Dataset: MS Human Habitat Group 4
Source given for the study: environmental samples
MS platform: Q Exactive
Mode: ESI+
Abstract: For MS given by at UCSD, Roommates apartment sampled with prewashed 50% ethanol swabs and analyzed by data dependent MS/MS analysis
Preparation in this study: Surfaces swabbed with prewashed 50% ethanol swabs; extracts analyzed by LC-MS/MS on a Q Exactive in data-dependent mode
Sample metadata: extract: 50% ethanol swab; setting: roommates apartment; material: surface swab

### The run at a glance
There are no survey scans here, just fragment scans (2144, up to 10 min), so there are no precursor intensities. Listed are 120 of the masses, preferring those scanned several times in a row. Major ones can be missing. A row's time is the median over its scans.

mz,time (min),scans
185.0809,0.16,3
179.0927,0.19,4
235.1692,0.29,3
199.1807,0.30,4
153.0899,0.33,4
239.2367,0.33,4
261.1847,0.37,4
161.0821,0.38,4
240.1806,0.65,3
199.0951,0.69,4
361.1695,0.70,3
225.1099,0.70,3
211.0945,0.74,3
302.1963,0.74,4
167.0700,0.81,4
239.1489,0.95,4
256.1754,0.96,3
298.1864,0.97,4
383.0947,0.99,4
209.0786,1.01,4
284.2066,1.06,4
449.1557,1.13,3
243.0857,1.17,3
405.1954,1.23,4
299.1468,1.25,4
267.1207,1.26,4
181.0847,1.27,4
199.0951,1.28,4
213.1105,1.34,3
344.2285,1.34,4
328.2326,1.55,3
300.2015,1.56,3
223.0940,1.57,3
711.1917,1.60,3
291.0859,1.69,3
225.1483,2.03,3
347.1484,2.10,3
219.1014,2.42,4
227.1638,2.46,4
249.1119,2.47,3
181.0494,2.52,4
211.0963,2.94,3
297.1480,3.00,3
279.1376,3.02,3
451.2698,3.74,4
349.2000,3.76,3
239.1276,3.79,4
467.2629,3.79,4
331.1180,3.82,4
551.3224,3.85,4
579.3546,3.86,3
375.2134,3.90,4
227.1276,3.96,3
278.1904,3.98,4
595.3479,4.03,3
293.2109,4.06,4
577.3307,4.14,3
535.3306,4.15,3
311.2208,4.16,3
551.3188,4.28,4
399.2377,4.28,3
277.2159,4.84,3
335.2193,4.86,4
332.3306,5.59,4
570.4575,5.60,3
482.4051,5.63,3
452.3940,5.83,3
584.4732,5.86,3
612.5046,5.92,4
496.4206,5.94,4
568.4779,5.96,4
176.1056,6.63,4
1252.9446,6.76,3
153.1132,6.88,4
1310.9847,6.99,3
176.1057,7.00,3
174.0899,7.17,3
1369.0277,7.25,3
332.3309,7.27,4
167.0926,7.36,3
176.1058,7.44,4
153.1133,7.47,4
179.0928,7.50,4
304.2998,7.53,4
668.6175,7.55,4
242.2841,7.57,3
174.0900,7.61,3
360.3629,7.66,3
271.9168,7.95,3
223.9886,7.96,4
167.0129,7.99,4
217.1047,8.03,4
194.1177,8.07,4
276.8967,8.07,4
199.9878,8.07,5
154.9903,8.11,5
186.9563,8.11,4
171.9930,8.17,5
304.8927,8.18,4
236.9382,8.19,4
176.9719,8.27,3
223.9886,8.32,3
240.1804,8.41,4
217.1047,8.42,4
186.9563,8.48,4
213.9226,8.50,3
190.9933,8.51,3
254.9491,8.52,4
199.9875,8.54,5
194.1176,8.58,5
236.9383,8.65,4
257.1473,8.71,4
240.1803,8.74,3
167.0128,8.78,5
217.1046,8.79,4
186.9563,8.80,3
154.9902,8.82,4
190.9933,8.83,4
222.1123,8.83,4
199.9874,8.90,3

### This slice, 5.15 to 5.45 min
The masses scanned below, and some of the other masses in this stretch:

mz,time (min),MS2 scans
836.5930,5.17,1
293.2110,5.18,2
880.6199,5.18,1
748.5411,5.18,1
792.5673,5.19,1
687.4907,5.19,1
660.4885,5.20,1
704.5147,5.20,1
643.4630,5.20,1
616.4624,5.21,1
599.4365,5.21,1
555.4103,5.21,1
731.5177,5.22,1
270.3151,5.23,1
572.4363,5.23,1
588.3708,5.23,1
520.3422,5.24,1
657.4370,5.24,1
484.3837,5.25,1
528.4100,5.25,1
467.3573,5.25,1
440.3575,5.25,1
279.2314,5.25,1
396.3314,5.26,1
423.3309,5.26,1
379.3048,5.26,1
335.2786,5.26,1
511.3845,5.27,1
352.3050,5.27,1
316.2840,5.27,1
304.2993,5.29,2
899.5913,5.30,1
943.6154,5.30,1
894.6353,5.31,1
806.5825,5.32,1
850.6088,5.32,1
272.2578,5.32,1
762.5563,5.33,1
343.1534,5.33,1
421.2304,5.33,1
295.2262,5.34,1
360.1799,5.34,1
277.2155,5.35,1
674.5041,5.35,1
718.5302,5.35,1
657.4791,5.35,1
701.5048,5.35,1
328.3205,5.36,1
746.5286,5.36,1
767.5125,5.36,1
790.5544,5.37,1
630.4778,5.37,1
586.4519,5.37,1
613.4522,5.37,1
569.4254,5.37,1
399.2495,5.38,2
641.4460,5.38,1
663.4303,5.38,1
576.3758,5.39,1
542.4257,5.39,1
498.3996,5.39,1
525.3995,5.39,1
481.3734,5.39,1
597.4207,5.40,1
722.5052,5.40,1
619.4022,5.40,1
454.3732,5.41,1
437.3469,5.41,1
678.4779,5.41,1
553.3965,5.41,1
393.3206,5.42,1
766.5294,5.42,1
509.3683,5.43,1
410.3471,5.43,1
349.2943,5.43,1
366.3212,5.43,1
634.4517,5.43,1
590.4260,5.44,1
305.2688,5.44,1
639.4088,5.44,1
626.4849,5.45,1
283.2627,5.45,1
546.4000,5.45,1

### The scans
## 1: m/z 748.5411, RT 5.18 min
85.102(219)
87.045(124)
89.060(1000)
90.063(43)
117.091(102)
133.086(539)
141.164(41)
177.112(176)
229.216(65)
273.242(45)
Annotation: [M+NH4]+ of C36H74O14; a weak lead is CCCCCCCCCCOCCOCCOCCOCCOCCOCCOCCOCCOCCOCCOCCOCCOCCO or something close to it. Class: Organooxygen compounds.
Assigned peaks: 85.102 C6H13+; 87.045 C4H7O2+; 89.060 C4H9O2+; 117.091 C6H13O2+; 141.164 C10H21+; 177.112 C8H17O4+; 229.216 C14H29O2+; 273.242 C16H33O3+

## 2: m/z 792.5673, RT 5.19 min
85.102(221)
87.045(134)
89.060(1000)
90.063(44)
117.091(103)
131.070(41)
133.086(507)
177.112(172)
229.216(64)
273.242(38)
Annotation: [M+NH4]+ of C38H78O15; a weak lead is CCCCCCCCCCOCCOCCOCCOCCOCCOCCOCCOCCOCCOCCOCCOCCOCCOCCO or something close to it. Class: Organooxygen compounds.
Assigned peaks: 85.102 C6H13+; 87.045 C4H7O2+; 89.060 C4H9O2+; 117.091 C6H13O2+; 131.070 C6H11O3+; 177.112 C8H17O4+; 229.216 C14H29O2+

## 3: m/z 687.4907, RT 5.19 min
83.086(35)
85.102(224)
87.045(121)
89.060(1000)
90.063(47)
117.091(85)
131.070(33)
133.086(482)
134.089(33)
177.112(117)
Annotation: [M+H]+ of C34H70O13; a weak lead is CCCCCCCCCCOCCOCCOCCOCCOCCOCCOCCOCCOCCOCCOCCOCCO or something close to it.
Assigned peaks: 85.102 C6H13+; 87.045 C4H7O2+; 89.060 C4H9O2+; 117.091 C6H13O2+; 177.112 C8H17O4+

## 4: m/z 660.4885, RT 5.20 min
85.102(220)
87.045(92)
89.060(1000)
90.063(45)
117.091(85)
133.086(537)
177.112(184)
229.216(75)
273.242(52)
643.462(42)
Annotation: [M+NH4]+ of C32H66O12; a weak lead is CCCCCCCCCCOCCOCCOCCOCCOCCOCCOCCOCCOCCOCCOCCO or something close to it. Class: Organooxygen compounds.
Assigned peaks: 85.102 C6H13+; 87.045 C4H7O2+; 89.060 C4H9O2+; 117.091 C6H13O2+; 177.112 C8H17O4+; 229.216 C14H29O2+; 273.242 C16H33O3+; 643.462 C32H67O12+ (loss of NH3)

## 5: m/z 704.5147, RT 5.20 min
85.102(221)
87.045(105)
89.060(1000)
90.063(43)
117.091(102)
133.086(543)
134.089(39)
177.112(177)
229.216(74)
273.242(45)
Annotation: Appears at about the same time as scan 3, and the two masses fit one molecule, C34H70O13, as [M+H]+ there and [M+NH4]+ here. [M+NH4]+ of C34H70O13; a weak lead is CCCCCCCCCCOCCOCCOCCOCCOCCOCCOCCOCCOCCOCCOCCOCCO or something close to it. Class: Organooxygen compounds.
Assigned peaks: 85.102 C6H13+; 87.045 C4H7O2+; 89.060 C4H9O2+; 117.091 C6H13O2+; 177.112 C8H17O4+; 229.216 C14H29O2+; 273.242 C16H33O3+

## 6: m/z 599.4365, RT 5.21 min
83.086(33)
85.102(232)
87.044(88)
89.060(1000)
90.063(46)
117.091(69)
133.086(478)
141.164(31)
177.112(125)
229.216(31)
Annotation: [M+H]+ of C30H62O11; a weak lead is CCCCCCCCCCOCCOCCOCCOCCOCCOCCOCCOCCOCCOCCO or something close to it. Class: Organooxygen compounds.
Assigned peaks: 85.102 C6H13+; 87.044 C4H7O2+; 89.060 C4H9O2+; 117.091 C6H13O2+; 177.112 C8H17O4+

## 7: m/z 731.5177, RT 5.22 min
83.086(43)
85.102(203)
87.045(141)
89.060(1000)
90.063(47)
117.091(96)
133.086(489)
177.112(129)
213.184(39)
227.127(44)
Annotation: Ion formula probably C36H75O14+. A better scan would help confirm this.
Assigned peaks: 83.086 C6H11+; 85.102 C6H13+; 87.045 C4H7O2+; 89.060 C4H9O2+; 117.091 C6H13O2+; 177.112 C8H17O4+; 227.127 C12H19O4+

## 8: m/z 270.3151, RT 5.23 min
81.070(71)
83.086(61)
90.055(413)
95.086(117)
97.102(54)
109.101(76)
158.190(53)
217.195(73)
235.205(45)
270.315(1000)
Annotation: The ion is C18H40N+. A better scan would help confirm this.

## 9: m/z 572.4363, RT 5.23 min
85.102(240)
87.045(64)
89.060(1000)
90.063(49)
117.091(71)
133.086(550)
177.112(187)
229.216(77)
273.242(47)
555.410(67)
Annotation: [M+NH4]+ of C28H58O10; a weak lead is CCCCCCCCCCOCCOCCOCCOCCOCCOCCOCCOCCOCCO or something close to it. Class: Organooxygen compounds.
Assigned peaks: 85.102 C6H13+; 87.045 C4H7O2+; 89.060 C4H9O2+; 117.091 C6H13O2+; 177.112 C8H17O4+; 229.216 C14H29O2+; 273.242 C16H33O3+; 555.410 C28H59O10+ (loss of NH3)

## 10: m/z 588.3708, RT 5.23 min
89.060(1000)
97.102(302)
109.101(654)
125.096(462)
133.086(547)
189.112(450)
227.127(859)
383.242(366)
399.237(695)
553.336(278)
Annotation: Ion formula probably C30H54NO10+.
Assigned peaks: 89.060 C4H9O2+; 97.102 C7H13+; 109.101 C8H13+; 125.096 C8H13O+; 189.112 C9H17O4+; 227.127 C12H19O4+; 383.242 C21H35O6+; 399.237 C21H35O7+ (loss of C9H19NO3); 553.336 C30H49O9+ (loss of H2O + NH3)

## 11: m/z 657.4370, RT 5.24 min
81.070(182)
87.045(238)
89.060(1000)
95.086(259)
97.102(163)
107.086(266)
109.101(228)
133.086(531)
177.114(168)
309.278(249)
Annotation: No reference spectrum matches. No formula scored well. Fragments with one fitting formula: 109.101 C8H13+, 107.086 C8H11+, 97.102 C7H13+, 95.086 C7H11+, 89.060 C4H9O2+, 87.045 C4H7O2+, 81.070 C6H9+. Often a marker: 89.060 (polyethylene glycol unit); isomers are possible.

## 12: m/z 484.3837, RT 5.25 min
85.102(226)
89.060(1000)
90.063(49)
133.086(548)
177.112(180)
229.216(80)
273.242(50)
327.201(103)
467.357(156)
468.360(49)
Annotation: [M+NH4]+ of C24H50O8; a weak lead is CCCCCCCCCCOCCOCCOCCOCCOCCOCCOCCO or something close to it. Class: Organooxygen compounds.
Assigned peaks: 85.102 C6H13+; 89.060 C4H9O2+; 177.112 C8H17O4+; 229.216 C14H29O2+; 327.201 C14H31O8+ (loss of C10H23N); 467.357 C24H51O8+ (loss of NH3)

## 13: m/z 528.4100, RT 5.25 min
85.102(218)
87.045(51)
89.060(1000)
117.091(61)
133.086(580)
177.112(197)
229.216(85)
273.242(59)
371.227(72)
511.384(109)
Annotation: [M+NH4]+ of C26H54O9; a weak lead is CCCCCCCCCCOCCOCCOCCOCCOCCOCCOCCOCCO or something close to it. Class: Organooxygen compounds.
Assigned peaks: 85.102 C6H13+; 87.045 C4H7O2+; 89.060 C4H9O2+; 117.091 C6H13O2+; 177.112 C8H17O4+; 229.216 C14H29O2+; 273.242 C16H33O3+; 371.227 C16H35O9+ (loss of C10H23N); 511.384 C26H55O9+ (loss of NH3)

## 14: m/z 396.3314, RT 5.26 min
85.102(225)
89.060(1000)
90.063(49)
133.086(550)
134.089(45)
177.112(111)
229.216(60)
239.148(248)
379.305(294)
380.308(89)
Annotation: [M+NH4]+ of C20H42O6; a weak lead is 2-[2-[2-[2-(2-decoxyethoxy)ethoxy]ethoxy]ethoxy]ethanol, CCCCCCCCCCOCCOCCOCCOCCOCCO or something close to it. Class: Organooxygen compounds.
Assigned peaks: 85.102 C6H13+; 89.060 C4H9O2+; 177.112 C8H17O4+; 239.148 C10H23O6+ (loss of C10H23N); 379.305 C20H43O6+ (loss of NH3)

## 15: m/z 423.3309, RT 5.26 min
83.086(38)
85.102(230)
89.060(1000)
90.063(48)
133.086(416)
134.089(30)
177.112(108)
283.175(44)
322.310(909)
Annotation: [M+H]+ of C22H46O7; a weak lead is CCCCCCCCCCOCCOCCOCCOCCOCCOCCO or something close to it. Class: Organooxygen compounds.
Assigned peaks: 85.102 C6H13+; 89.060 C4H9O2+; 177.112 C8H17O4+; 283.175 C12H27O7+ (loss of C10H20)

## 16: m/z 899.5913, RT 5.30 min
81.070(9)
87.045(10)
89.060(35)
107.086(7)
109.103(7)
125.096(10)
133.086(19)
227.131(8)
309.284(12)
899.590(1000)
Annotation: [M+Na]+ of C43H88O17; a weak lead is CCCCCCCCCCCOCCOCCOCCOCCOCCOCCOCCOCCOCCOCCOCCOCCOCCOCCOCCOCCO or something close to it. Class: Organooxygen compounds. Another ion of the same compound would help confirm this.
Assigned peaks: 81.070 C6H9+; 87.045 C4H7O2+; 89.060 C4H9O2+; 107.086 C8H11+; 125.096 C8H13O+; 899.590 C43H88NaO17+ (precursor)

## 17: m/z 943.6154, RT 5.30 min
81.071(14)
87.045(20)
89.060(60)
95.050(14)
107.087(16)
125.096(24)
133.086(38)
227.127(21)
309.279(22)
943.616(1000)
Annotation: The ion is C45H92NaO18+. Another ion of the same compound would help confirm this.

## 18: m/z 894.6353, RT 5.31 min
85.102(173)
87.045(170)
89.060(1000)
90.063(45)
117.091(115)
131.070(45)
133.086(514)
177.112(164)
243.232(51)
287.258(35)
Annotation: Elutes with scan 16, and the two masses fit one molecule, C43H88O17, as [M+Na]+ there and [M+NH4]+ here. [M+NH4]+ of C43H88O17; probably CCCCCCCCCCCOCCOCCOCCOCCOCCOCCOCCOCCOCCOCCOCCOCCOCCOCCOCCOCCO or a near isomer. Class: Organooxygen compounds.
Assigned peaks: 85.102 C6H13+; 87.045 C4H7O2+; 89.060 C4H9O2+; 117.091 C6H13O2+; 131.070 C6H11O3+; 177.112 C8H17O4+; 243.232 C15H31O2+

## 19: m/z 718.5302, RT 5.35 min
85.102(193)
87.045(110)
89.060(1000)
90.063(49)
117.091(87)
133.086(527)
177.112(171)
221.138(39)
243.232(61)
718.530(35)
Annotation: Ion C35H76NO13+, likely [M+NH4]+ of C35H72O13; structure open. Class: Organooxygen compounds.
Assigned peaks: 85.102 C6H13+; 87.045 C4H7O2+; 89.060 C4H9O2+; 117.091 C6H13O2+; 177.112 C8H17O4+; 243.232 C15H31O2+; 718.530 C35H76NO13+ (precursor)
Structure candidates for C35H72O13 [M+NH4]+, most likely first: CCCCCCCCCCCOCCOCCOCCOCCOCCOCCOCCOCCOCCOCCOCCOCCO: 0.48; not listed: 0.52

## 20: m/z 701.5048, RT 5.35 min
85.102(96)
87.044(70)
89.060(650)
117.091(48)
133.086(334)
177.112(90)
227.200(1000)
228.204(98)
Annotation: Comes out with scan 19, and the two masses fit one molecule, C35H72O13, as [M+NH4]+ there and [M+H]+ here. So this ion is probably C35H73O13+.
Assigned peaks: 85.102 C6H13+; 87.044 C4H7O2+; 89.060 C4H9O2+; 117.091 C6H13O2+; 177.112 C8H17O4+; 227.200 C14H27O2+

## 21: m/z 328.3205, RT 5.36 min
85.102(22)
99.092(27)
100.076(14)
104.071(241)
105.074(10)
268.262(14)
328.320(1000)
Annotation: The ion is C20H42NO2+.
Assigned peaks: 85.102 C6H13+; 100.076 C5H10NO+; 104.071 C4H10NO2+; 268.262 C17H34NO+ (loss of C3H8O); 328.320 C20H42NO2+ (precursor)
Structure candidates for C20H41NO2 [M+H]+, most likely first: carboxymethyl-hexadecyl-dimethylazanium, CCCCCCCCCCCCCCCC[N+](C)(C)CC(=O)[O-]: 0.43; not listed: 0.57

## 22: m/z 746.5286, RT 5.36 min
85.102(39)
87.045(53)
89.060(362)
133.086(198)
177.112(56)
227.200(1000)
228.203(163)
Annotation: [M+NH4]+ of C36H72O14; a weak lead is CCCCCCCCCCCC(=O)OCCOCCOCCOCCOCCOCCOCCOCCOCCOCCOCCOCCO or something close to it. Class: Fatty Acyls.
Assigned peaks: 87.045 C4H7O2+; 89.060 C4H9O2+; 177.112 C8H17O4+; 227.200 C14H27O2+

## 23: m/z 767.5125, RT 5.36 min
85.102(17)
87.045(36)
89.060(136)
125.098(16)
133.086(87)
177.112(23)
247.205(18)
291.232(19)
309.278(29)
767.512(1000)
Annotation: Ion C37H76NaO14+, likely [M+Na]+ of C37H76O14; structure open. Another ion of the same compound would help confirm this.
Assigned peaks: 85.102 C6H13+; 87.045 C4H7O2+; 89.060 C4H9O2+; 177.112 C8H17O4+; 247.205 C17H27O+; 291.232 C19H31O2+; 767.512 C37H76NaO14+ (precursor)

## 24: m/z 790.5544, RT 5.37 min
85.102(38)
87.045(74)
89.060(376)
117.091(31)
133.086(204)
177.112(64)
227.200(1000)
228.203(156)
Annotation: [M+NH4]+ of C38H76O15; probably CCCCCCCCCCCC(=O)OCCOCCOCCOCCOCCOCCOCCOCCOCCOCCOCCOCCOCCO or a near isomer. Class: Fatty Acyls.
Assigned peaks: 87.045 C4H7O2+; 89.060 C4H9O2+; 177.112 C8H17O4+; 227.200 C14H27O2+

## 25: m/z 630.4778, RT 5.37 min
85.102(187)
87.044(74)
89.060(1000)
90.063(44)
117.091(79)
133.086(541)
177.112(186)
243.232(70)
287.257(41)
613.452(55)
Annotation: [M+NH4]+ of C31H64O11; a weak lead is CCCCCCCCCCCOCCOCCOCCOCCOCCOCCOCCOCCOCCOCCO or something close to it. Class: Organooxygen compounds.
Assigned peaks: 85.102 C6H13+; 87.044 C4H7O2+; 89.060 C4H9O2+; 117.091 C6H13O2+; 177.112 C8H17O4+; 243.232 C15H31O2+; 287.257 C17H35O3+; 613.452 C31H65O11+ (loss of NH3)

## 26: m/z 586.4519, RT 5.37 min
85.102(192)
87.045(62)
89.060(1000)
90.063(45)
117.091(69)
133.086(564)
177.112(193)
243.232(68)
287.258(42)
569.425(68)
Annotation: [M+NH4]+ of C29H60O10; a weak lead is CCCCCCCCCCCOCCOCCOCCOCCOCCOCCOCCOCCOCCO or something close to it. Class: Organooxygen compounds.
Assigned peaks: 85.102 C6H13+; 87.045 C4H7O2+; 89.060 C4H9O2+; 117.091 C6H13O2+; 177.112 C8H17O4+; 243.232 C15H31O2+; 287.258 C17H35O3+; 569.425 C29H61O10+ (loss of NH3)

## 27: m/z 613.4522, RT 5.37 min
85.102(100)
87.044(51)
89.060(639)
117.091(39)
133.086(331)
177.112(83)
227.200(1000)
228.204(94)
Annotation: Comes out with scan 25, and the two masses fit one molecule, C31H64O11, as [M+NH4]+ there and [M+H]+ here. [M+H]+ of C31H64O11; a weak lead is CCCCCCCCCCCOCCOCCOCCOCCOCCOCCOCCOCCOCCOCCO or something close to it.
Assigned peaks: 85.102 C6H13+; 87.044 C4H7O2+; 89.060 C4H9O2+; 177.112 C8H17O4+; 227.200 C14H27O2+

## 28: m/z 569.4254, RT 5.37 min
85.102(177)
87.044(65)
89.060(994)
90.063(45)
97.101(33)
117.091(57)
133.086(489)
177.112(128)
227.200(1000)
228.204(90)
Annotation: Elutes with scan 26, and the two masses fit one molecule, C29H60O10, as [M+NH4]+ there and [M+H]+ here. So this ion is probably C29H61O10+.
Assigned peaks: 85.102 C6H13+; 87.044 C4H7O2+; 89.060 C4H9O2+; 117.091 C6H13O2+; 177.112 C8H17O4+; 227.200 C14H27O2+

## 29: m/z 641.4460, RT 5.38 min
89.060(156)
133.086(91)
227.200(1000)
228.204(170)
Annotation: [M+H]+ of C32H64O12; probably CCCCCCCCCCCC(=O)OCCOCCOCCOCCOCCOCCOCCOCCOCCOCCO or a near isomer. Class: Fatty Acyls.
Assigned peaks: 89.060 C4H9O2+; 227.200 C14H27O2+

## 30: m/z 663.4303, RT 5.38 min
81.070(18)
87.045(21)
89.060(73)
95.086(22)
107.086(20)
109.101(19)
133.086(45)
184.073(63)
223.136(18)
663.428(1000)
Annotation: Elutes with scan 29, and the two masses fit one molecule, C32H64O12, as [M+H]+ there and [M+Na]+ here. Going by this scan only: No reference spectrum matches. No formula scored well. Fragments with one fitting formula: 109.101 C8H13+, 107.086 C8H11+, 95.086 C7H11+, 89.060 C4H9O2+, 87.045 C4H7O2+, 81.070 C6H9+. Often a marker: 89.060 (polyethylene glycol unit); isomers are possible.

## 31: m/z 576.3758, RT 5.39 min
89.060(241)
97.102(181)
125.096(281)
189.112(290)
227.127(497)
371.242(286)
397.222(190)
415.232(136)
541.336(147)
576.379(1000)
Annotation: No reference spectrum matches. No formula scored well. Fragments with one fitting formula: 125.096 C8H13O+, 97.102 C7H13+, 89.060 C4H9O2+. Often a marker: 89.060 (polyethylene glycol unit); isomers are possible.

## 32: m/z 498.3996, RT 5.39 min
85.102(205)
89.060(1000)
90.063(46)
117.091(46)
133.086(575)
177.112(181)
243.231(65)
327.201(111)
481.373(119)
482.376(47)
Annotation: [M+NH4]+ of C25H52O8; a weak lead is CCCCCCCCCCCOCCOCCOCCOCCOCCOCCOCCO or something close to it. Class: Organooxygen compounds.
Assigned peaks: 85.102 C6H13+; 89.060 C4H9O2+; 117.091 C6H13O2+; 177.112 C8H17O4+; 243.231 C15H31O2+; 327.201 C14H31O8+ (loss of C11H25N); 481.373 C25H53O8+ (loss of NH3)

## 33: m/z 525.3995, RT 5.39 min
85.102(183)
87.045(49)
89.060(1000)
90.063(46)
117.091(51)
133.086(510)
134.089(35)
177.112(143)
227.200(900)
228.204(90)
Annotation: Ion formula probably C27H57O9+. Class: Organooxygen compounds.
Assigned peaks: 85.102 C6H13+; 87.045 C4H7O2+; 89.060 C4H9O2+; 117.091 C6H13O2+; 177.112 C8H17O4+; 227.200 C14H27O2+

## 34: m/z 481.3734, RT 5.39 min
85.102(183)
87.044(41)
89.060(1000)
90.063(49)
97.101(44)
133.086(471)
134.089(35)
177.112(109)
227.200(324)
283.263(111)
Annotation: Elutes with scan 32, and together they fit one molecule, C25H52O8, as [M+NH4]+ there and [M+H]+ here. That would make the ion C25H53O8+.
Assigned peaks: 85.102 C6H13+; 87.044 C4H7O2+; 89.060 C4H9O2+; 97.101 C7H13+; 177.112 C8H17O4+; 227.200 C14H27O2+
Structure candidates for C25H52O8 [M+H]+, most likely first: CCCCCCCCCCCOCCOCCOCCOCCOCCOCCOCCO: 0.34; not listed: 0.66

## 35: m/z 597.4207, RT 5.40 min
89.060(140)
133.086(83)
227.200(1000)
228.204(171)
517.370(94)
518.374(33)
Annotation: [M+H]+ of C30H60O11; a weak lead is CCCCCCCCCCCC(=O)OCCOCCOCCOCCOCCOCCOCCOCCOCCO or something close to it.
Assigned peaks: 89.060 C4H9O2+; 227.200 C14H27O2+

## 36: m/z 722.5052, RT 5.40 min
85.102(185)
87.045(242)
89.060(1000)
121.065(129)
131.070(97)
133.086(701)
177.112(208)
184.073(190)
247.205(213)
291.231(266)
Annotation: [M+NH4]+ of C37H68O12; a weak lead is CCCCCCCCCc1ccc(OCCOCCOCCOCCOCCOCCOCCOCCOCCOCCOCCO)cc1 or something close to it. Class: Phenol ethers.
Assigned peaks: 85.102 C6H13+; 87.045 C4H7O2+; 89.060 C4H9O2+; 121.065 C8H9O+; 131.070 C6H11O3+; 177.112 C8H17O4+; 247.205 C17H27O+; 291.231 C19H31O2+
Structure candidates for C37H68O12 [M+NH4]+, most likely first: CCCCCCCCCc1ccc(OCCOCCOCCOCCOCCOCCOCCOCCOCCOCCOCCO)cc1: 0.34; CCCCCCC(C)(C)c1ccc(OCCOCCOCCOCCOCCOCCOCCOCCOCCOCCOCCO)cc1: 0.09; CCC(C)CCC(CC)c1ccc(OCCOCCOCCOCCOCCOCCOCCOCCOCCOCCOCCO)cc1: 0.04; not listed: 0.53

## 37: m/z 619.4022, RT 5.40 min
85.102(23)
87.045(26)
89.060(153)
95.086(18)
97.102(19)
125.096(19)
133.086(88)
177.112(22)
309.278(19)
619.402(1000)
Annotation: Comes out with scan 35, and the two masses fit one molecule, C30H60O11, as [M+H]+ there and [M+Na]+ here. So this ion is probably C30H60NaO11+.
Assigned peaks: 85.102 C6H13+; 87.045 C4H7O2+; 89.060 C4H9O2+; 95.086 C7H11+; 97.102 C7H13+; 125.096 C8H13O+; 177.112 C8H17O4+; 619.402 C30H60NaO11+ (precursor)

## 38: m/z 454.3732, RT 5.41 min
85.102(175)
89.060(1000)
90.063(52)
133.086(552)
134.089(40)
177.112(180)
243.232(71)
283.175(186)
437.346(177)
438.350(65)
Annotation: Ion C23H52NO7+, likely [M+NH4]+ of C23H48O7; structure open. Class: Organooxygen compounds.
Assigned peaks: 85.102 C6H13+; 89.060 C4H9O2+; 177.112 C8H17O4+; 243.232 C15H31O2+; 283.175 C12H27O7+ (loss of C11H25N); 437.346 C23H49O7+ (loss of NH3)
Structure candidates for C23H48O7 [M+NH4]+, most likely first: CCCCCCCCCCCOCCOCCOCCOCCOCCOCCO: 0.13; CCCCCCCCCC(C)OCCOCCOCCOCCOCCOCCO (in silico): 0.11; CCCCCCC(CCCC)OCCOCCOCCOCCOCCOCCO: 0.03; CCCCCCCCC(CC)OCCOCCOCCOCCOCCOCCO (in silico): 0.03; not listed: 0.70

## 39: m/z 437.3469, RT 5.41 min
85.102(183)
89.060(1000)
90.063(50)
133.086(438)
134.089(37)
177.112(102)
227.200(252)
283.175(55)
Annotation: Appears at about the same time as scan 38, and together they fit one molecule, C23H48O7, as [M+NH4]+ there and [M+H]+ here. The ion is then C23H49O7+.
Assigned peaks: 85.102 C6H13+; 89.060 C4H9O2+; 177.112 C8H17O4+; 227.200 C14H27O2+; 283.175 C12H27O7+ (loss of C11H22)
Structure candidates for C23H48O7 [M+H]+, most likely first: CCCCCCCCCCCOCCOCCOCCOCCOCCOCCO: 0.47; not listed: 0.53

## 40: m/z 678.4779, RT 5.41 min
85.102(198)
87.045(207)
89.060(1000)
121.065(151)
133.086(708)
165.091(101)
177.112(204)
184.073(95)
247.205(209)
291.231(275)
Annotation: [M+NH4]+ of C35H64O11; a weak lead is CCCCCCCCCc1ccc(OCCOCCOCCOCCOCCOCCOCCOCCOCCOCCO)cc1 or something close to it. Class: Phenol ethers.
Assigned peaks: 85.102 C6H13+; 87.045 C4H7O2+; 89.060 C4H9O2+; 121.065 C8H9O+; 165.091 C10H13O2+; 177.112 C8H17O4+; 247.205 C17H27O+; 291.231 C19H31O2+
Structure candidates for C35H64O11 [M+NH4]+, most likely first: CCCCCCCCCc1ccc(OCCOCCOCCOCCOCCOCCOCCOCCOCCOCCO)cc1: 0.18; CCCCCCC(C)(C)c1ccc(OCCOCCOCCOCCOCCOCCOCCOCCOCCOCCO)cc1: 0.14; CC(C)CC(C)CC(C)c1ccc(OCCOCCOCCOCCOCCOCCOCCOCCOCCOCCO)cc1: 0.06; not listed: 0.62

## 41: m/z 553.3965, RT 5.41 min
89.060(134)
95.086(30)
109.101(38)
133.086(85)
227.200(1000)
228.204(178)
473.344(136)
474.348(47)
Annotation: Ion C28H57O10+, likely [M+H]+ of C28H56O10; structure open.
Assigned peaks: 89.060 C4H9O2+; 227.200 C14H27O2+
Structure candidates for C28H56O10 [M+H]+, most likely first: CCCCCCCCCCCC(=O)OCCOCCOCCOCCOCCOCCOCCOCCO: 0.46; not listed: 0.54

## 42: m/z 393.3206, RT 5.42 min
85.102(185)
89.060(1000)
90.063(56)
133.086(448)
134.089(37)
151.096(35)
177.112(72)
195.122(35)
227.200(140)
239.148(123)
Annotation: [M+H]+ of C21H44O6; a weak lead is 2-[2-[2-[2-(2-undecoxyethoxy)ethoxy]ethoxy]ethoxy]ethanol, CCCCCCCCCCCOCCOCCOCCOCCOCCO or something close to it. Class: Organooxygen compounds.
Assigned peaks: 85.102 C6H13+; 239.148 C10H23O6+ (loss of C11H22)

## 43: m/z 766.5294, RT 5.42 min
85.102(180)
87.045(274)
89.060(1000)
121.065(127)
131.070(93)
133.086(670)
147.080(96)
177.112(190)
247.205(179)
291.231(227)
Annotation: [M+NH4]+ of C39H72O13; a weak lead is CCCCCCCCCc1ccc(OCCOCCOCCOCCOCCOCCOCCOCCOCCOCCOCCOCCO)cc1 or something close to it.
Assigned peaks: 85.102 C6H13+; 87.045 C4H7O2+; 89.060 C4H9O2+; 121.065 C8H9O+; 131.070 C6H11O3+; 147.080 C10H11O+; 177.112 C8H17O4+; 247.205 C17H27O+; 291.231 C19H31O2+
Structure candidates for C39H72O13 [M+NH4]+, most likely first: CCCCCCCCCc1ccc(OCCOCCOCCOCCOCCOCCOCCOCCOCCOCCOCCOCCO)cc1: 0.33; CCCCCCC(C)(C)c1ccc(OCCOCCOCCOCCOCCOCCOCCOCCOCCOCCOCCOCCO)cc1: 0.04; not listed: 0.63

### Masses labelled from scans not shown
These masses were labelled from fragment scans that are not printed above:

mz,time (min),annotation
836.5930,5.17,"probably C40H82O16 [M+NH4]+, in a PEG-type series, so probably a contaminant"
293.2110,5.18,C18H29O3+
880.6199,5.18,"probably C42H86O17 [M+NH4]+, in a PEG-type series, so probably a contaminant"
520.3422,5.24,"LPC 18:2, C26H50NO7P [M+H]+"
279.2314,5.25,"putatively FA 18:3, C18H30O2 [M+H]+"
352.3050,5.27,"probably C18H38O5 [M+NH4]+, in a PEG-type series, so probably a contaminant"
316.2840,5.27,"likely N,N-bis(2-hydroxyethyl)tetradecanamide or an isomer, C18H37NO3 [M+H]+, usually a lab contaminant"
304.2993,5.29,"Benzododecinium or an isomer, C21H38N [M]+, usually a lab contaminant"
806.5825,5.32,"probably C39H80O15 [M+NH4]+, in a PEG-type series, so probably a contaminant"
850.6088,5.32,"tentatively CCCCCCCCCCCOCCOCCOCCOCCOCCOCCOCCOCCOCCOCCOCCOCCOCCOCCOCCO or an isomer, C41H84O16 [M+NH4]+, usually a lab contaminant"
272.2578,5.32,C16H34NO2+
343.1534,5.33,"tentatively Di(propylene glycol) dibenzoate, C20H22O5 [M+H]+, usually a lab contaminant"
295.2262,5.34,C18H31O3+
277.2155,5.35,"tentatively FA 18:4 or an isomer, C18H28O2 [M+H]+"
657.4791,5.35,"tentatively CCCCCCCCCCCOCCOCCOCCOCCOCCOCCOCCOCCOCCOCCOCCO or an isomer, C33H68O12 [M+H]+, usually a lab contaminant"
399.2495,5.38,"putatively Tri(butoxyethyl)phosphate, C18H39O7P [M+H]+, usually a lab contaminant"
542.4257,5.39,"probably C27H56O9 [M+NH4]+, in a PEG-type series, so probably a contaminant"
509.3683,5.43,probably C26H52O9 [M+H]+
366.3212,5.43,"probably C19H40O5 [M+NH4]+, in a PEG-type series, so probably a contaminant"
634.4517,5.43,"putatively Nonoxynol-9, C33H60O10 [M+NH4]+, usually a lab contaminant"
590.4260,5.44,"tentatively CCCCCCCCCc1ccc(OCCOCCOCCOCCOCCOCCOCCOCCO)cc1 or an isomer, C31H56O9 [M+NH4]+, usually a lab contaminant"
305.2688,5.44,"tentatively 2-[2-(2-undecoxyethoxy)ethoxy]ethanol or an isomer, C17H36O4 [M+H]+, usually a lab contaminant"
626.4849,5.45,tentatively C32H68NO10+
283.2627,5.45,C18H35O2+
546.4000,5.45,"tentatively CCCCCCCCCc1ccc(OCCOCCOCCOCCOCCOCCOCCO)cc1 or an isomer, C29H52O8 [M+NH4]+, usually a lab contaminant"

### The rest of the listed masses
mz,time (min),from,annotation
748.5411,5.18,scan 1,"tentatively CCCCCCCCCCOCCOCCOCCOCCOCCOCCOCCOCCOCCOCCOCCOCCOCCO or an isomer, C36H74O14 [M+NH4]+, usually a lab contaminant"
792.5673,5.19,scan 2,"tentatively CCCCCCCCCCOCCOCCOCCOCCOCCOCCOCCOCCOCCOCCOCCOCCOCCOCCO or an isomer, C38H78O15 [M+NH4]+, usually a lab contaminant"
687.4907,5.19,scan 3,"tentatively CCCCCCCCCCOCCOCCOCCOCCOCCOCCOCCOCCOCCOCCOCCOCCO or an isomer, C34H70O13 [M+H]+, usually a lab contaminant"
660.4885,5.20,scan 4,"tentatively CCCCCCCCCCOCCOCCOCCOCCOCCOCCOCCOCCOCCOCCOCCO or an isomer, C32H66O12 [M+NH4]+, usually a lab contaminant"
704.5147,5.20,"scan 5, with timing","probably [M+NH4]+ of the molecule that gives 687.4907 (C34H70O13), usually a lab contaminant"
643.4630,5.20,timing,"probably [M+H]+ of the molecule that gives 660.4885 (tentatively CCCCCCCCCCOCCOCCOCCOCCOCCOCCOCCOCCOCCOCCOCCO or an isomer), usually a lab contaminant"
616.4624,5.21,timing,"probably [M+NH4]+ of the molecule that gives 599.4365 (tentatively CCCCCCCCCCOCCOCCOCCOCCOCCOCCOCCOCCOCCOCCO or an isomer), usually a lab contaminant"
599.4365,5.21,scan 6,"tentatively CCCCCCCCCCOCCOCCOCCOCCOCCOCCOCCOCCOCCOCCO or an isomer, C30H62O11 [M+H]+, usually a lab contaminant"
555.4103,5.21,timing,"probably [M+H]+ of the molecule that gives 572.4363 (tentatively CCCCCCCCCCOCCOCCOCCOCCOCCOCCOCCOCCOCCO or an isomer), usually a lab contaminant"
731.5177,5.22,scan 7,"tentatively C36H75O14+, in a PEG-type series, so probably a contaminant"
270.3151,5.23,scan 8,probably C18H40N+
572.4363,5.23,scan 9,"tentatively CCCCCCCCCCOCCOCCOCCOCCOCCOCCOCCOCCOCCO or an isomer, C28H58O10 [M+NH4]+, usually a lab contaminant"
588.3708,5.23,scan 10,tentatively C30H54NO10+
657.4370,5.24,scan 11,unlabelled
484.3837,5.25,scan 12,"tentatively CCCCCCCCCCOCCOCCOCCOCCOCCOCCOCCO or an isomer, C24H50O8 [M+NH4]+, usually a lab contaminant"
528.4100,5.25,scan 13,"tentatively CCCCCCCCCCOCCOCCOCCOCCOCCOCCOCCOCCO or an isomer, C26H54O9 [M+NH4]+, usually a lab contaminant"
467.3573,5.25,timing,"probably [M+H]+ of the molecule that gives 484.3837 (tentatively CCCCCCCCCCOCCOCCOCCOCCOCCOCCOCCO or an isomer), usually a lab contaminant"
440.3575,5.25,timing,"probably [M+NH4]+ of the molecule that gives 423.3309 (tentatively CCCCCCCCCCOCCOCCOCCOCCOCCOCCO or an isomer), usually a lab contaminant"
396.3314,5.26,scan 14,"tentatively 2-[2-[2-[2-(2-decoxyethoxy)ethoxy]ethoxy]ethoxy]ethanol or an isomer, C20H42O6 [M+NH4]+, usually a lab contaminant"
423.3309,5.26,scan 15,"tentatively CCCCCCCCCCOCCOCCOCCOCCOCCOCCO or an isomer, C22H46O7 [M+H]+, usually a lab contaminant"
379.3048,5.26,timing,"probably [M+H]+ of the molecule that gives 396.3314 (C20H42O6), usually a lab contaminant"
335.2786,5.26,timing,"probably [M+H]+ of the molecule that gives 352.3050 (C18H38O5), in a PEG-type series, so probably a contaminant"
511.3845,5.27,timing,"probably [M+H]+ of the molecule that gives 528.4100 (tentatively CCCCCCCCCCOCCOCCOCCOCCOCCOCCOCCOCCO or an isomer), usually a lab contaminant"
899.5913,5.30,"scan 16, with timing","probably [M+Na]+ of the molecule that gives 894.6353 (C43H88O17), usually a lab contaminant"
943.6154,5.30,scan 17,probably C45H92NaO18+
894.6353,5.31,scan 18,"likely CCCCCCCCCCCOCCOCCOCCOCCOCCOCCOCCOCCOCCOCCOCCOCCOCCOCCOCCOCCO or an isomer, C43H88O17 [M+NH4]+, usually a lab contaminant"
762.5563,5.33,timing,probably [M+NH4]+ of the molecule that gives 767.5125 (C37H76O14)
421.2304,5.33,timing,"probably [M+Na]+ of the molecule that gives 399.2495 (putatively Tri(butoxyethyl)phosphate), usually a lab contaminant"
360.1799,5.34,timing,"probably [M+NH4]+ of the molecule that gives 343.1534 (tentatively Di(propylene glycol) dibenzoate), usually a lab contaminant"
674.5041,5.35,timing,"probably [M+NH4]+ of the molecule that gives 657.4791 (C33H68O12), usually a lab contaminant"
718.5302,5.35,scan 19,"probably C35H72O13 [M+NH4]+, in a PEG-type series, so probably a contaminant"
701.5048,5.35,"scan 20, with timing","probably [M+H]+ of the molecule that gives 718.5302 (C35H72O13), in a PEG-type series, so probably a contaminant"
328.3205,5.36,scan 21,C20H42NO2+
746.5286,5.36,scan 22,"tentatively CCCCCCCCCCCC(=O)OCCOCCOCCOCCOCCOCCOCCOCCOCCOCCOCCOCCO or an isomer, C36H72O14 [M+NH4]+, usually a lab contaminant"
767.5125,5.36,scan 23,probably C37H76O14 [M+Na]+
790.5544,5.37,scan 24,"likely CCCCCCCCCCCC(=O)OCCOCCOCCOCCOCCOCCOCCOCCOCCOCCOCCOCCOCCO or an isomer, C38H76O15 [M+NH4]+, usually a lab contaminant"
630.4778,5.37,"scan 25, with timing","probably [M+NH4]+ of the molecule that gives 613.4522 (tentatively CCCCCCCCCCCOCCOCCOCCOCCOCCOCCOCCOCCOCCOCCO or an isomer), usually a lab contaminant"
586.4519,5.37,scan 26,"tentatively CCCCCCCCCCCOCCOCCOCCOCCOCCOCCOCCOCCOCCO or an isomer, C29H60O10 [M+NH4]+, usually a lab contaminant"
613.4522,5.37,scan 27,"tentatively CCCCCCCCCCCOCCOCCOCCOCCOCCOCCOCCOCCOCCOCCO or an isomer, C31H64O11 [M+H]+, usually a lab contaminant"
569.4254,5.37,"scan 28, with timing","probably [M+H]+ of the molecule that gives 586.4519 (tentatively CCCCCCCCCCCOCCOCCOCCOCCOCCOCCOCCOCCOCCO or an isomer), usually a lab contaminant"
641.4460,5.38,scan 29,"likely CCCCCCCCCCCC(=O)OCCOCCOCCOCCOCCOCCOCCOCCOCCOCCO or an isomer, C32H64O12 [M+H]+, usually a lab contaminant"
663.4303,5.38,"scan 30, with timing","probably [M+Na]+ of the molecule that gives 641.4460 (C32H64O12), usually a lab contaminant"
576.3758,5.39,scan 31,unlabelled
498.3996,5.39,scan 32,"tentatively CCCCCCCCCCCOCCOCCOCCOCCOCCOCCOCCO or an isomer, C25H52O8 [M+NH4]+, usually a lab contaminant"
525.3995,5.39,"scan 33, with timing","probably [M+H]+ of the molecule that gives 542.4257 (C27H56O9), in a PEG-type series, so probably a contaminant"
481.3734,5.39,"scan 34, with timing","probably [M+H]+ of the molecule that gives 498.3996 (tentatively CCCCCCCCCCCOCCOCCOCCOCCOCCOCCOCCO or an isomer), usually a lab contaminant"
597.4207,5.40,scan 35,"tentatively CCCCCCCCCCCC(=O)OCCOCCOCCOCCOCCOCCOCCOCCOCCO or an isomer, C30H60O11 [M+H]+, usually a lab contaminant"
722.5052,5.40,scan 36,"tentatively CCCCCCCCCc1ccc(OCCOCCOCCOCCOCCOCCOCCOCCOCCOCCOCCO)cc1 or an isomer, C37H68O12 [M+NH4]+, usually a lab contaminant"
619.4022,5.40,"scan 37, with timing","probably [M+Na]+ of the molecule that gives 597.4207 (tentatively CCCCCCCCCCCC(=O)OCCOCCOCCOCCOCCOCCOCCOCCOCCO or an isomer), usually a lab contaminant"
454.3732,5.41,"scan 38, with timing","probably [M+NH4]+ of the molecule that gives 437.3469 (C23H48O7), in a PEG-type series, so probably a contaminant"
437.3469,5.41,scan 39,"probably C23H48O7 [M+H]+, in a PEG-type series, so probably a contaminant"
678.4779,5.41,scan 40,"tentatively CCCCCCCCCc1ccc(OCCOCCOCCOCCOCCOCCOCCOCCOCCOCCO)cc1 or an isomer, C35H64O11 [M+NH4]+, usually a lab contaminant"
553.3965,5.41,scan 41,probably C28H56O10 [M+H]+
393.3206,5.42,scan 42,"tentatively 2-[2-[2-[2-(2-undecoxyethoxy)ethoxy]ethoxy]ethoxy]ethanol or an isomer, C21H44O6 [M+H]+, usually a lab contaminant"
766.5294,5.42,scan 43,"tentatively CCCCCCCCCc1ccc(OCCOCCOCCOCCOCCOCCOCCOCCOCCOCCOCCOCCO)cc1 or an isomer, C39H72O13 [M+NH4]+, usually a lab contaminant"
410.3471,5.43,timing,"probably [M+NH4]+ of the molecule that gives 393.3206 (C21H44O6), usually a lab contaminant"
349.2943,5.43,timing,"probably [M+H]+ of the molecule that gives 366.3212 (C19H40O5), in a PEG-type series, so probably a contaminant"
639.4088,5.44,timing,"probably [M+Na]+ of the molecule that gives 634.4517 (putatively Nonoxynol-9), usually a lab contaminant"

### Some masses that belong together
- At 5.19 min, 2 masses probably come from one molecule, tentatively CCCCCCCCCCOCCOCCOCCOCCOCCOCCOCCOCCOCCOCCOCCOCCO or an isomer (C34H70O13), usually a lab contaminant: 687.4907 [M+H]+ and 704.5147 [M+NH4]+.
- At 5.20 min, 2 masses probably come from one molecule, tentatively CCCCCCCCCCOCCOCCOCCOCCOCCOCCOCCOCCOCCOCCOCCO or an isomer (C32H66O12), usually a lab contaminant: 660.4885 [M+NH4]+ and 643.4630 [M+H]+.
- At 5.21 min, 2 masses probably come from one molecule, tentatively CCCCCCCCCCOCCOCCOCCOCCOCCOCCOCCOCCOCCOCCO or an isomer (C30H62O11), usually a lab contaminant: 599.4365 [M+H]+ and 616.4624 [M+NH4]+.
- At 5.23 min, 2 masses probably come from one molecule, tentatively CCCCCCCCCCOCCOCCOCCOCCOCCOCCOCCOCCOCCO or an isomer (C28H58O10), usually a lab contaminant: 572.4363 [M+NH4]+ and 555.4103 [M+H]+.
- At 5.25 min, 2 masses probably come from one molecule, tentatively CCCCCCCCCCOCCOCCOCCOCCOCCOCCOCCO or an isomer (C24H50O8), usually a lab contaminant: 484.3837 [M+NH4]+ and 467.3573 [M+H]+.
- At 5.25 min, 2 masses probably come from one molecule, tentatively CCCCCCCCCCOCCOCCOCCOCCOCCOCCOCCOCCO or an isomer (C26H54O9), usually a lab contaminant: 528.4100 [M+NH4]+ and 511.3845 [M+H]+.
- At 5.26 min, 2 masses probably come from one molecule, tentatively 2-[2-[2-[2-(2-decoxyethoxy)ethoxy]ethoxy]ethoxy]ethanol or an isomer (C20H42O6), usually a lab contaminant: 396.3314 [M+NH4]+ and 379.3048 [M+H]+.
- At 5.26 min, 2 masses probably come from one molecule, tentatively CCCCCCCCCCOCCOCCOCCOCCOCCOCCO or an isomer (C22H46O7), usually a lab contaminant: 423.3309 [M+H]+ and 440.3575 [M+NH4]+.
- At 5.27 min, 2 masses probably come from one molecule, C18H38O5, in a PEG-type series, so probably a contaminant: 352.3050 [M+NH4]+ and 335.2786 [M+H]+.
- At 5.31 min, 2 masses probably come from one molecule, likely CCCCCCCCCCCOCCOCCOCCOCCOCCOCCOCCOCCOCCOCCOCCOCCOCCOCCOCCOCCO or an isomer (C43H88O17), usually a lab contaminant: 894.6353 [M+NH4]+ and 899.5913 [M+Na]+.
- At 5.33 min, 2 masses probably come from one molecule, tentatively Di(propylene glycol) dibenzoate (C20H22O5), usually a lab contaminant: 343.1534 [M+H]+ and 360.1799 [M+NH4]+.
- At 5.35 min, 2 masses probably come from one molecule, C35H72O13, in a PEG-type series, so probably a contaminant: 718.5302 [M+NH4]+ and 701.5048 [M+H]+.
- At 5.35 min, 2 masses probably come from one molecule, tentatively CCCCCCCCCCCOCCOCCOCCOCCOCCOCCOCCOCCOCCOCCOCCO or an isomer (C33H68O12), usually a lab contaminant: 657.4791 [M+H]+ and 674.5041 [M+NH4]+.
- At 5.36 min, 2 masses probably come from one molecule, C37H76O14: 767.5125 [M+Na]+ and 762.5563 [M+NH4]+.
- At 5.37 min, 2 masses probably come from one molecule, tentatively CCCCCCCCCCCOCCOCCOCCOCCOCCOCCOCCOCCOCCO or an isomer (C29H60O10), usually a lab contaminant: 586.4519 [M+NH4]+ and 569.4254 [M+H]+.
- At 5.37 min, 2 masses probably come from one molecule, tentatively CCCCCCCCCCCOCCOCCOCCOCCOCCOCCOCCOCCOCCOCCO or an isomer (C31H64O11), usually a lab contaminant: 613.4522 [M+H]+ and 630.4778 [M+NH4]+.
- At 5.38 min, 2 masses probably come from one molecule, putatively Tri(butoxyethyl)phosphate (C18H39O7P), usually a lab contaminant: 399.2495 [M+H]+ and 421.2304 [M+Na]+.
- At 5.38 min, 2 masses probably come from one molecule, likely CCCCCCCCCCCC(=O)OCCOCCOCCOCCOCCOCCOCCOCCOCCOCCO or an isomer (C32H64O12), usually a lab contaminant: 641.4460 [M+H]+ and 663.4303 [M+Na]+.
- At 5.39 min, 2 masses probably come from one molecule, C27H56O9, in a PEG-type series, so probably a contaminant: 542.4257 [M+NH4]+ and 525.3995 [M+H]+.
- At 5.39 min, 2 masses probably come from one molecule, tentatively CCCCCCCCCCCOCCOCCOCCOCCOCCOCCOCCO or an isomer (C25H52O8), usually a lab contaminant: 498.3996 [M+NH4]+ and 481.3734 [M+H]+.
- At 5.40 min, 2 masses probably come from one molecule, tentatively CCCCCCCCCCCC(=O)OCCOCCOCCOCCOCCOCCOCCOCCOCCO or an isomer (C30H60O11), usually a lab contaminant: 597.4207 [M+H]+ and 619.4022 [M+Na]+.
- At 5.41 min, 2 masses probably come from one molecule, C23H48O7, in a PEG-type series, so probably a contaminant: 437.3469 [M+H]+ and 454.3732 [M+NH4]+.
- At 5.42 min, 2 masses probably come from one molecule, tentatively 2-[2-[2-[2-(2-undecoxyethoxy)ethoxy]ethoxy]ethoxy]ethanol or an isomer (C21H44O6), usually a lab contaminant: 393.3206 [M+H]+ and 410.3471 [M+NH4]+.
- At 5.43 min, 2 masses probably come from one molecule, C19H40O5, in a PEG-type series, so probably a contaminant: 366.3212 [M+NH4]+ and 349.2943 [M+H]+.
- At 5.43 min, 2 masses probably come from one molecule, putatively Nonoxynol-9 (C33H60O10), usually a lab contaminant: 634.4517 [M+NH4]+ and 639.4088 [M+Na]+.